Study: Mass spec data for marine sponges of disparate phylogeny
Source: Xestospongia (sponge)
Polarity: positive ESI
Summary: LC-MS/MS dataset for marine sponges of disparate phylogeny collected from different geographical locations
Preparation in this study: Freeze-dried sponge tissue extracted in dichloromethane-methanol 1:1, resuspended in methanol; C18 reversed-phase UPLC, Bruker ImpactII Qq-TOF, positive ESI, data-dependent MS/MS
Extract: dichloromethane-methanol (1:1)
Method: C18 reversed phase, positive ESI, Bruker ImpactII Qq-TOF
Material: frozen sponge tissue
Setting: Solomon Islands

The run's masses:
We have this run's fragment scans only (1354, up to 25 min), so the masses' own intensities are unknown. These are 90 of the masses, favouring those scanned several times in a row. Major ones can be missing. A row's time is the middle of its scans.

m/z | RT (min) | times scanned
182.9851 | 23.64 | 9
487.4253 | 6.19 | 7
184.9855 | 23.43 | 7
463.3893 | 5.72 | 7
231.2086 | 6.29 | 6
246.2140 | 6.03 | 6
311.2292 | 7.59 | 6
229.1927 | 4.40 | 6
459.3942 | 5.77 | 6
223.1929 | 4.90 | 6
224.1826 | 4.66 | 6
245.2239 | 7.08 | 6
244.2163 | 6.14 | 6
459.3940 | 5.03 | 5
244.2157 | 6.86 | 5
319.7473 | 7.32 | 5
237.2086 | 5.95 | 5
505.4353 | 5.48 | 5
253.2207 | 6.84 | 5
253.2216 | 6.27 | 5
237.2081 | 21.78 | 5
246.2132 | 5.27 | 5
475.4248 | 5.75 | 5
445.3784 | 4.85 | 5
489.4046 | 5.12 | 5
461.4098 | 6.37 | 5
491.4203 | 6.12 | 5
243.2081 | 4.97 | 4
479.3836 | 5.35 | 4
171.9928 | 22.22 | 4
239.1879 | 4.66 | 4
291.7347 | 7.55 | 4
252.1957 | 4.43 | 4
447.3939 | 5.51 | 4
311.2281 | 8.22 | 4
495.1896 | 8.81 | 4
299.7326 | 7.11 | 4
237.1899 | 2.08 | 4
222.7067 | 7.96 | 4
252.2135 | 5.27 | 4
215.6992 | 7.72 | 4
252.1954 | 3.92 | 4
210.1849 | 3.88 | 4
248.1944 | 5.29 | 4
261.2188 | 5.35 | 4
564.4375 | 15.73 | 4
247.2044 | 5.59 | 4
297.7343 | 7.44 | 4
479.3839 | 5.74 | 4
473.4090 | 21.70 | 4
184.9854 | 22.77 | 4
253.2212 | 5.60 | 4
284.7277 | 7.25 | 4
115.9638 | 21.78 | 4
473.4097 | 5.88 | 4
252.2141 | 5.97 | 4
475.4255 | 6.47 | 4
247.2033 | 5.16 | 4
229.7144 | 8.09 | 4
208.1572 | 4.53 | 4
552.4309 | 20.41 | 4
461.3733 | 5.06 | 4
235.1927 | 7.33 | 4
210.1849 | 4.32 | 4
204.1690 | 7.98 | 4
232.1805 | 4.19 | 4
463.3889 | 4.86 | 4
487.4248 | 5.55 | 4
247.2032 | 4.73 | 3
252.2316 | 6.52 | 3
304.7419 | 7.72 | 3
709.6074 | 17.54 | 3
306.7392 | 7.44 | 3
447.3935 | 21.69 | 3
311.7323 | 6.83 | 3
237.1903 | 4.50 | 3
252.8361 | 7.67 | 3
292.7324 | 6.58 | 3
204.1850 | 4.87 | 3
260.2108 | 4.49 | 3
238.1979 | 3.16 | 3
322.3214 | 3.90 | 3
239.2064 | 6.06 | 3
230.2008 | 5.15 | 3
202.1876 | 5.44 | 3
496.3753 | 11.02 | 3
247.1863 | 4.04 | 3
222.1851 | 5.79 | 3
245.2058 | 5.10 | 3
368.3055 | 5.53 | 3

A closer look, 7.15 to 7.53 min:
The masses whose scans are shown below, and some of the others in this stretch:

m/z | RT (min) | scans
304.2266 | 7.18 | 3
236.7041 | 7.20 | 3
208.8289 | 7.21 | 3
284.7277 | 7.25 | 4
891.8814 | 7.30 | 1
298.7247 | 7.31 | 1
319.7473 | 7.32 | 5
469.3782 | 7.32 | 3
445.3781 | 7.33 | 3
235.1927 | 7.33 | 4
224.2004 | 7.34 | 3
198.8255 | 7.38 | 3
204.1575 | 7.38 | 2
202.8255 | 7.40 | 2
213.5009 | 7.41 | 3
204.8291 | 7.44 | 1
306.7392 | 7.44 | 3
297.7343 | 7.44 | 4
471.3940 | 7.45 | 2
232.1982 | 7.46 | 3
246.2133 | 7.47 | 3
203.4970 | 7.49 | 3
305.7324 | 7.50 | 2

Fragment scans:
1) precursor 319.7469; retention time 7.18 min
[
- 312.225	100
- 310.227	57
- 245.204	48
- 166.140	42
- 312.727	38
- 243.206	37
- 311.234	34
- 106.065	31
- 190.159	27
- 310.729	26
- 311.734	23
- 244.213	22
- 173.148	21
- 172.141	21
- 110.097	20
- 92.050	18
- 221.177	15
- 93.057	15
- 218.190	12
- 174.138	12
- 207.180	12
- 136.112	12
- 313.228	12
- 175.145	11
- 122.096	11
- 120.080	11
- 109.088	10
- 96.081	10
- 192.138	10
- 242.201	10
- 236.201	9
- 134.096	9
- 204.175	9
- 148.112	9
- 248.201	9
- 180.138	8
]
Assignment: Fragments with one fitting formula: 110.097 C7H12N+, 106.065 C7H8N+, 96.081 C6H10N+, 92.050 C6H6N+. No formula scored well. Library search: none.

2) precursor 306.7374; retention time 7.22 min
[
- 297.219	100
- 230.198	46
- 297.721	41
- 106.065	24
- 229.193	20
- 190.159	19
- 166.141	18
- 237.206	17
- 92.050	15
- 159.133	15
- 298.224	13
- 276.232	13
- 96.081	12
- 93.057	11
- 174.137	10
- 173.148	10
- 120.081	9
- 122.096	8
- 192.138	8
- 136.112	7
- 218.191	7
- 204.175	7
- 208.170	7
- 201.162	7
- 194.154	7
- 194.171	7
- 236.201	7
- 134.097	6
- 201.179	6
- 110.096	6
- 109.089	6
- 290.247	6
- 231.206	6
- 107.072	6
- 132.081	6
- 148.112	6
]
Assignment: Fragments with one fitting formula: 106.065 C7H8N+, 96.081 C6H10N+, 92.050 C6H6N+. No formula scored well. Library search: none.

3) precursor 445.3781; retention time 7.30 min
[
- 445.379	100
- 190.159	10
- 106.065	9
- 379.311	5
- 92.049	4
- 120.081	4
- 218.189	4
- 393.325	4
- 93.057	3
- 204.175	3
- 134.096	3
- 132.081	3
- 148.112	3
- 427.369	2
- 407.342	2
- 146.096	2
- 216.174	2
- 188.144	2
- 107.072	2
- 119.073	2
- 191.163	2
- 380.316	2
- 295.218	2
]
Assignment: Best ion formula, uncertain: C28H49N2O2+.
Peaks: 92.049 = C6H6N+; 106.065 = C7H8N+; 120.081 = C8H10N+; 132.081 = C9H10N+; 134.096 = C9H12N+; 146.096 = C10H12N+; 148.112 = C10H14N+; 188.144 = C13H18N+; 190.159 = C13H20N+; 204.175 = C14H22N+; 216.174 = C15H22N+; 218.189 = C15H24N+; 379.311 = C26H39N2+; 393.325 = C27H41N2+; 427.369 = C28H47N2O+; 445.379 = C28H49N2O2+ (precursor)

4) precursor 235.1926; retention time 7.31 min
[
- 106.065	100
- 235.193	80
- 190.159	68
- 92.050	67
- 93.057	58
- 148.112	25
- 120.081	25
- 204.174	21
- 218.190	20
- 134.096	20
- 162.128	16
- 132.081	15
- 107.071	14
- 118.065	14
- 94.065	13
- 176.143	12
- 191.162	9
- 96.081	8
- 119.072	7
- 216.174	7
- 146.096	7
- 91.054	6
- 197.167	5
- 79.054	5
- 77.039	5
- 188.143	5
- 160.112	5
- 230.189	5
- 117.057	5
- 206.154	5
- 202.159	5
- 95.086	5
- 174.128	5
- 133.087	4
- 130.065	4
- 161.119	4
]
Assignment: Fragments with one fitting formula: 162.128 C11H16N+, 148.112 C10H14N+, 146.096 C10H12N+, 134.096 C9H12N+, 132.081 C9H10N+, 120.081 C8H10N+, 118.065 C8H8N+, 106.065 C7H8N+, 96.081 C6H10N+, 92.050 C6H6N+. No formula scored well. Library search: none.

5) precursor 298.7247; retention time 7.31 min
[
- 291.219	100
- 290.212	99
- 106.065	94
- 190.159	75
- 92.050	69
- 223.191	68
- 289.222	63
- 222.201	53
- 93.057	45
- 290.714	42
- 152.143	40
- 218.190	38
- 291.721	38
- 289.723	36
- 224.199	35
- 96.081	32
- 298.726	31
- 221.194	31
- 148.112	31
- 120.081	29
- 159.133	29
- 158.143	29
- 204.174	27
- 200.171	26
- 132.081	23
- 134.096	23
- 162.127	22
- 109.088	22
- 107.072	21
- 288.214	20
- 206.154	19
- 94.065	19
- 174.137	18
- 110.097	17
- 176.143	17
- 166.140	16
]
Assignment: Fragments with one fitting formula: 96.081 C6H10N+, 94.065 C6H8N+, 92.050 C6H6N+. No formula scored well. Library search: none.

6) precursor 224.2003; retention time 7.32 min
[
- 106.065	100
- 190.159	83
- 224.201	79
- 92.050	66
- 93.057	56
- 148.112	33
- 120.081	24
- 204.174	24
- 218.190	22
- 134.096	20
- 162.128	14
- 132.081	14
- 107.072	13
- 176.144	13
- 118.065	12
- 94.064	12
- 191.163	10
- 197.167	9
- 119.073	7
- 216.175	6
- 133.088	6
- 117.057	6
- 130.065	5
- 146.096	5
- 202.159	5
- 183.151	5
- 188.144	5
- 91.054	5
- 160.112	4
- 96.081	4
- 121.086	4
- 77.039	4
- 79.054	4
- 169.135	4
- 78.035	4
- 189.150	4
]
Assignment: Ion C14H26NO+, likely [M+H]+ of C14H25NO; structure open. A better scan would help confirm this.
Possible structures for C14H25NO [M+H]+ (probability): 10-oxa-8-azatricyclo[9.5.0.03,8]hexadecane, C1CCC2CC3CCCCN3COC2CC1 (0.20); none of these (0.80)
Peaks: 91.054 = C7H7+; 92.050 = C6H6N+; 94.064 = C6H8N+; 96.081 = C6H10N+; 106.065 = C7H8N+; 120.081 = C8H10N+; 162.128 = C11H16N+; 176.144 = C12H18N+; 190.159 = C13H20N+; 224.201 = C14H26NO+ (precursor)

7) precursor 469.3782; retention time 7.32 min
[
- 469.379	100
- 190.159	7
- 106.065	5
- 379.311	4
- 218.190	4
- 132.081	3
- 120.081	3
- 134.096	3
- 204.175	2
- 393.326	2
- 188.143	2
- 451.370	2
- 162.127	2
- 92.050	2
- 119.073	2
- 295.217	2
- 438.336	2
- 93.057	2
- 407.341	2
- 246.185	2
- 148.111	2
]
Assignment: Composition C30H49N2O2+; not identified further.
Peaks: 92.050 = C6H6N+; 106.065 = C7H8N+; 120.081 = C8H10N+; 132.081 = C9H10N+; 134.096 = C9H12N+; 148.111 = C10H14N+; 162.127 = C11H16N+; 188.143 = C13H18N+; 190.159 = C13H20N+; 204.175 = C14H22N+; 218.190 = C15H24N+; 246.185 = C16H24NO+; 295.217 = C20H27N2+; 379.311 = C26H39N2+; 393.326 = C27H41N2+; 407.341 = C28H43N2+; 438.336 = C29H44NO2+; 451.370 = C30H47N2O+; 469.379 = C30H49N2O2+ (precursor)

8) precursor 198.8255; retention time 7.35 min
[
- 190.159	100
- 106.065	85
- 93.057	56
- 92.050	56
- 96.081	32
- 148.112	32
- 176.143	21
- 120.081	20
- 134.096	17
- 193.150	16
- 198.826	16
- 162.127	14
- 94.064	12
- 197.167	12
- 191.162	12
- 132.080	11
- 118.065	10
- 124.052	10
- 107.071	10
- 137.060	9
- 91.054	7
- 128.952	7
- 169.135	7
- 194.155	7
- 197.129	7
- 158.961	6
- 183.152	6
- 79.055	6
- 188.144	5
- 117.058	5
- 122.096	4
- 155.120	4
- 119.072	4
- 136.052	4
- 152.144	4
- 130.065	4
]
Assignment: No formula scored well. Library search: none.

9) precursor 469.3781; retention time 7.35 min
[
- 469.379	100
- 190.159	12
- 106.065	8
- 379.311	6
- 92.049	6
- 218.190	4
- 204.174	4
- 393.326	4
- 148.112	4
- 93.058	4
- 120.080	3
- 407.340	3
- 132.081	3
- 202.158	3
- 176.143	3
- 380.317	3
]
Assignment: Composition C30H49N2O2+; not identified further.
Peaks: 92.049 = C6H6N+; 106.065 = C7H8N+; 120.080 = C8H10N+; 132.081 = C9H10N+; 148.112 = C10H14N+; 176.143 = C12H18N+; 190.159 = C13H20N+; 202.158 = C14H20N+; 204.174 = C14H22N+; 218.190 = C15H24N+; 379.311 = C26H39N2+; 393.326 = C27H41N2+; 407.340 = C28H43N2+; 469.379 = C30H49N2O2+ (precursor)

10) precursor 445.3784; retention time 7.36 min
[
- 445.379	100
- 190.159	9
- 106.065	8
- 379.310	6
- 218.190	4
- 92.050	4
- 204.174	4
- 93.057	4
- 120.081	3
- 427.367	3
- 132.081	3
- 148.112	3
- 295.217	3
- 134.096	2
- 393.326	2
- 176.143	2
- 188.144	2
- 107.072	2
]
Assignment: Best ion formula, uncertain: C28H49N2O2+.
Peaks: 92.050 = C6H6N+; 106.065 = C7H8N+; 120.081 = C8H10N+; 132.081 = C9H10N+; 134.096 = C9H12N+; 148.112 = C10H14N+; 176.143 = C12H18N+; 188.144 = C13H18N+; 190.159 = C13H20N+; 204.174 = C14H22N+; 218.190 = C15H24N+; 379.310 = C26H39N2+; 393.326 = C27H41N2+; 427.367 = C28H47N2O+; 445.379 = C28H49N2O2+ (precursor)

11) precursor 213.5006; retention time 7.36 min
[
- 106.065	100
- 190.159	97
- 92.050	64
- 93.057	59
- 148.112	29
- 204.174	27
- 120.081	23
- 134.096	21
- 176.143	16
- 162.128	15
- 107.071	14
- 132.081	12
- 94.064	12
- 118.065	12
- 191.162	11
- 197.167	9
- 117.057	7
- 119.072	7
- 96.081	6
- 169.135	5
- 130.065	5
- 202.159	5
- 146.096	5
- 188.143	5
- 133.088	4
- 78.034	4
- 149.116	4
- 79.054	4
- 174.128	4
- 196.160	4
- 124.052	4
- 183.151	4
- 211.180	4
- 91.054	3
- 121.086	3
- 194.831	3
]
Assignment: No formula scored well. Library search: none.

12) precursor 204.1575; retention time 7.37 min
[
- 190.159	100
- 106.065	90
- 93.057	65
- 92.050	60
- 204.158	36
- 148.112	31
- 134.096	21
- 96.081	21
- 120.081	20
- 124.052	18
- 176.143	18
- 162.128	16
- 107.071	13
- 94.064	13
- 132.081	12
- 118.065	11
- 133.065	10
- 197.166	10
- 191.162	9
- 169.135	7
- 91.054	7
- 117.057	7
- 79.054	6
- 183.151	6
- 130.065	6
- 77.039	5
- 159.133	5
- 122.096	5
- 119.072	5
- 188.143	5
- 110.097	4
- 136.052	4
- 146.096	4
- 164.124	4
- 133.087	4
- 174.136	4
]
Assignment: No formula scored well. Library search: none.

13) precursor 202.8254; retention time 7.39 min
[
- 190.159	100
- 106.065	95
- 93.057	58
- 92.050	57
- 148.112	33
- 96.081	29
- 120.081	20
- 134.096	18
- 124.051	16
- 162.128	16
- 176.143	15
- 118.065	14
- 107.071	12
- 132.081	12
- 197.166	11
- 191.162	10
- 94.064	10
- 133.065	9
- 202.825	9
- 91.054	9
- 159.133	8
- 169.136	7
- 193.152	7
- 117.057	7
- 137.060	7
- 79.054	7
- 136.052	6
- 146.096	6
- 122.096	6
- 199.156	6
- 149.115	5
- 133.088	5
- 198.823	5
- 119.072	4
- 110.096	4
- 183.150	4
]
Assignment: No formula scored well. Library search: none.

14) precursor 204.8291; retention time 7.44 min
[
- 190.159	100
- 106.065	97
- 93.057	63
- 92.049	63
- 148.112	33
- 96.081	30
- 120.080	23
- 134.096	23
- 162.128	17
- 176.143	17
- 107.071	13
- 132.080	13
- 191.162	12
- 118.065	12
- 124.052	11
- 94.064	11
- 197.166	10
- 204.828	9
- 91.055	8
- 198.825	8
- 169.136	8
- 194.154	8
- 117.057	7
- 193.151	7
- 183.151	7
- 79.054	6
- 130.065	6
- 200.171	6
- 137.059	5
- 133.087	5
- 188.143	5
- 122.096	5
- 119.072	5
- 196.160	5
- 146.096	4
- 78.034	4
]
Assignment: No formula scored well. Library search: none.

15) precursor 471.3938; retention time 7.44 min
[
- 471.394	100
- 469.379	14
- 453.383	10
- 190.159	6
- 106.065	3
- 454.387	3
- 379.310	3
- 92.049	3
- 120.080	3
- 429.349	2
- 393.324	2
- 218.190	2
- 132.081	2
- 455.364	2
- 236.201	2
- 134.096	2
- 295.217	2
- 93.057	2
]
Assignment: Best ion formula, uncertain: C30H51N2O2+.
Peaks: 92.049 = C6H6N+; 106.065 = C7H8N+; 120.080 = C8H10N+; 132.081 = C9H10N+; 134.096 = C9H12N+; 190.159 = C13H20N+; 218.190 = C15H24N+; 236.201 = C15H26NO+; 393.324 = C27H41N2+; 429.349 = C27H45N2O2+; 453.383 = C30H49N2O+; 455.364 = C29H47N2O2+; 471.394 = C30H51N2O2+ (precursor)

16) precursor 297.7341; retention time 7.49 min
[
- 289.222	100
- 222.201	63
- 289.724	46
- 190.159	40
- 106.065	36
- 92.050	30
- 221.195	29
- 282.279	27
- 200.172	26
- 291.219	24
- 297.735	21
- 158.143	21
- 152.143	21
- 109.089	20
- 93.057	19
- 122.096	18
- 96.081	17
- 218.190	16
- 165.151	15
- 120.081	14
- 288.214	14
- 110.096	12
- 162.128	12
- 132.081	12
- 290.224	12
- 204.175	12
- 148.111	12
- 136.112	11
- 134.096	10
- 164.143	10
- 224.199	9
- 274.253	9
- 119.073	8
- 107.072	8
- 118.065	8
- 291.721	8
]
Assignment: Fragments with one fitting formula: 96.081 C6H10N+, 92.050 C6H6N+. No formula scored well. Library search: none.

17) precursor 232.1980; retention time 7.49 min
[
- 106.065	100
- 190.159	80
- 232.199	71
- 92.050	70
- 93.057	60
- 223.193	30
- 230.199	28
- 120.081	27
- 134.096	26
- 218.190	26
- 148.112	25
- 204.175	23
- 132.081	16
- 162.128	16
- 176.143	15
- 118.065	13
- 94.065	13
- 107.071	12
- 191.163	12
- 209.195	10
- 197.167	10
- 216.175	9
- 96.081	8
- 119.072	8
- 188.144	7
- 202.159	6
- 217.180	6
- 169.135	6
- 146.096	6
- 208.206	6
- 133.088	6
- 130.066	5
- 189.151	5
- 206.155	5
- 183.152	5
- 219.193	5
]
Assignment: No formula scored well. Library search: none.

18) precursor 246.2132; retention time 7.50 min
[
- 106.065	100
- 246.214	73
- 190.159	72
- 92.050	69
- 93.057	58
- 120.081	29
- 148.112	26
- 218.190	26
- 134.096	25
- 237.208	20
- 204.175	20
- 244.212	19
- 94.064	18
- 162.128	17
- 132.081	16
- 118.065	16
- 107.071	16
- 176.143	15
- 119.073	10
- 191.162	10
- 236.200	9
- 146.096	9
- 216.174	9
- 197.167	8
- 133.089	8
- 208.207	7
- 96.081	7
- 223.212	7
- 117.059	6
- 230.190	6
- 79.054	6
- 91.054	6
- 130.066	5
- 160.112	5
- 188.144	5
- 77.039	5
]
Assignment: No formula scored well. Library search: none.

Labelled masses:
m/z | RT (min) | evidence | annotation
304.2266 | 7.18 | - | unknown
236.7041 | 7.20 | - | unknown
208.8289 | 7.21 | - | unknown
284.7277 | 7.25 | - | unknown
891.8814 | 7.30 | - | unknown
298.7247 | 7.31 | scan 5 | unknown
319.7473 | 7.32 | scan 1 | unknown
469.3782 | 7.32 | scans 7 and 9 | C30H49N2O2+
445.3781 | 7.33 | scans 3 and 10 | tentatively C28H49N2O2+
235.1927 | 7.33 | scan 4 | unknown
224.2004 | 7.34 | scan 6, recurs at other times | probably C14H25NO [M+H]+ (perhaps background, or a peak's tail)
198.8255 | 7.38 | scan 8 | unknown
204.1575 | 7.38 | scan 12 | unknown
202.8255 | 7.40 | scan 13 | unknown
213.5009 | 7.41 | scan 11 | unknown
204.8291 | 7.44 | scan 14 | unknown
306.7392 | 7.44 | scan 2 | unknown
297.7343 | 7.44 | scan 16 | unknown
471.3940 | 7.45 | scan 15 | tentatively C30H51N2O2+
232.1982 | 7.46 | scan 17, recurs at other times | unknown (perhaps background, or a peak's tail)
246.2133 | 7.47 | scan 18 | unknown
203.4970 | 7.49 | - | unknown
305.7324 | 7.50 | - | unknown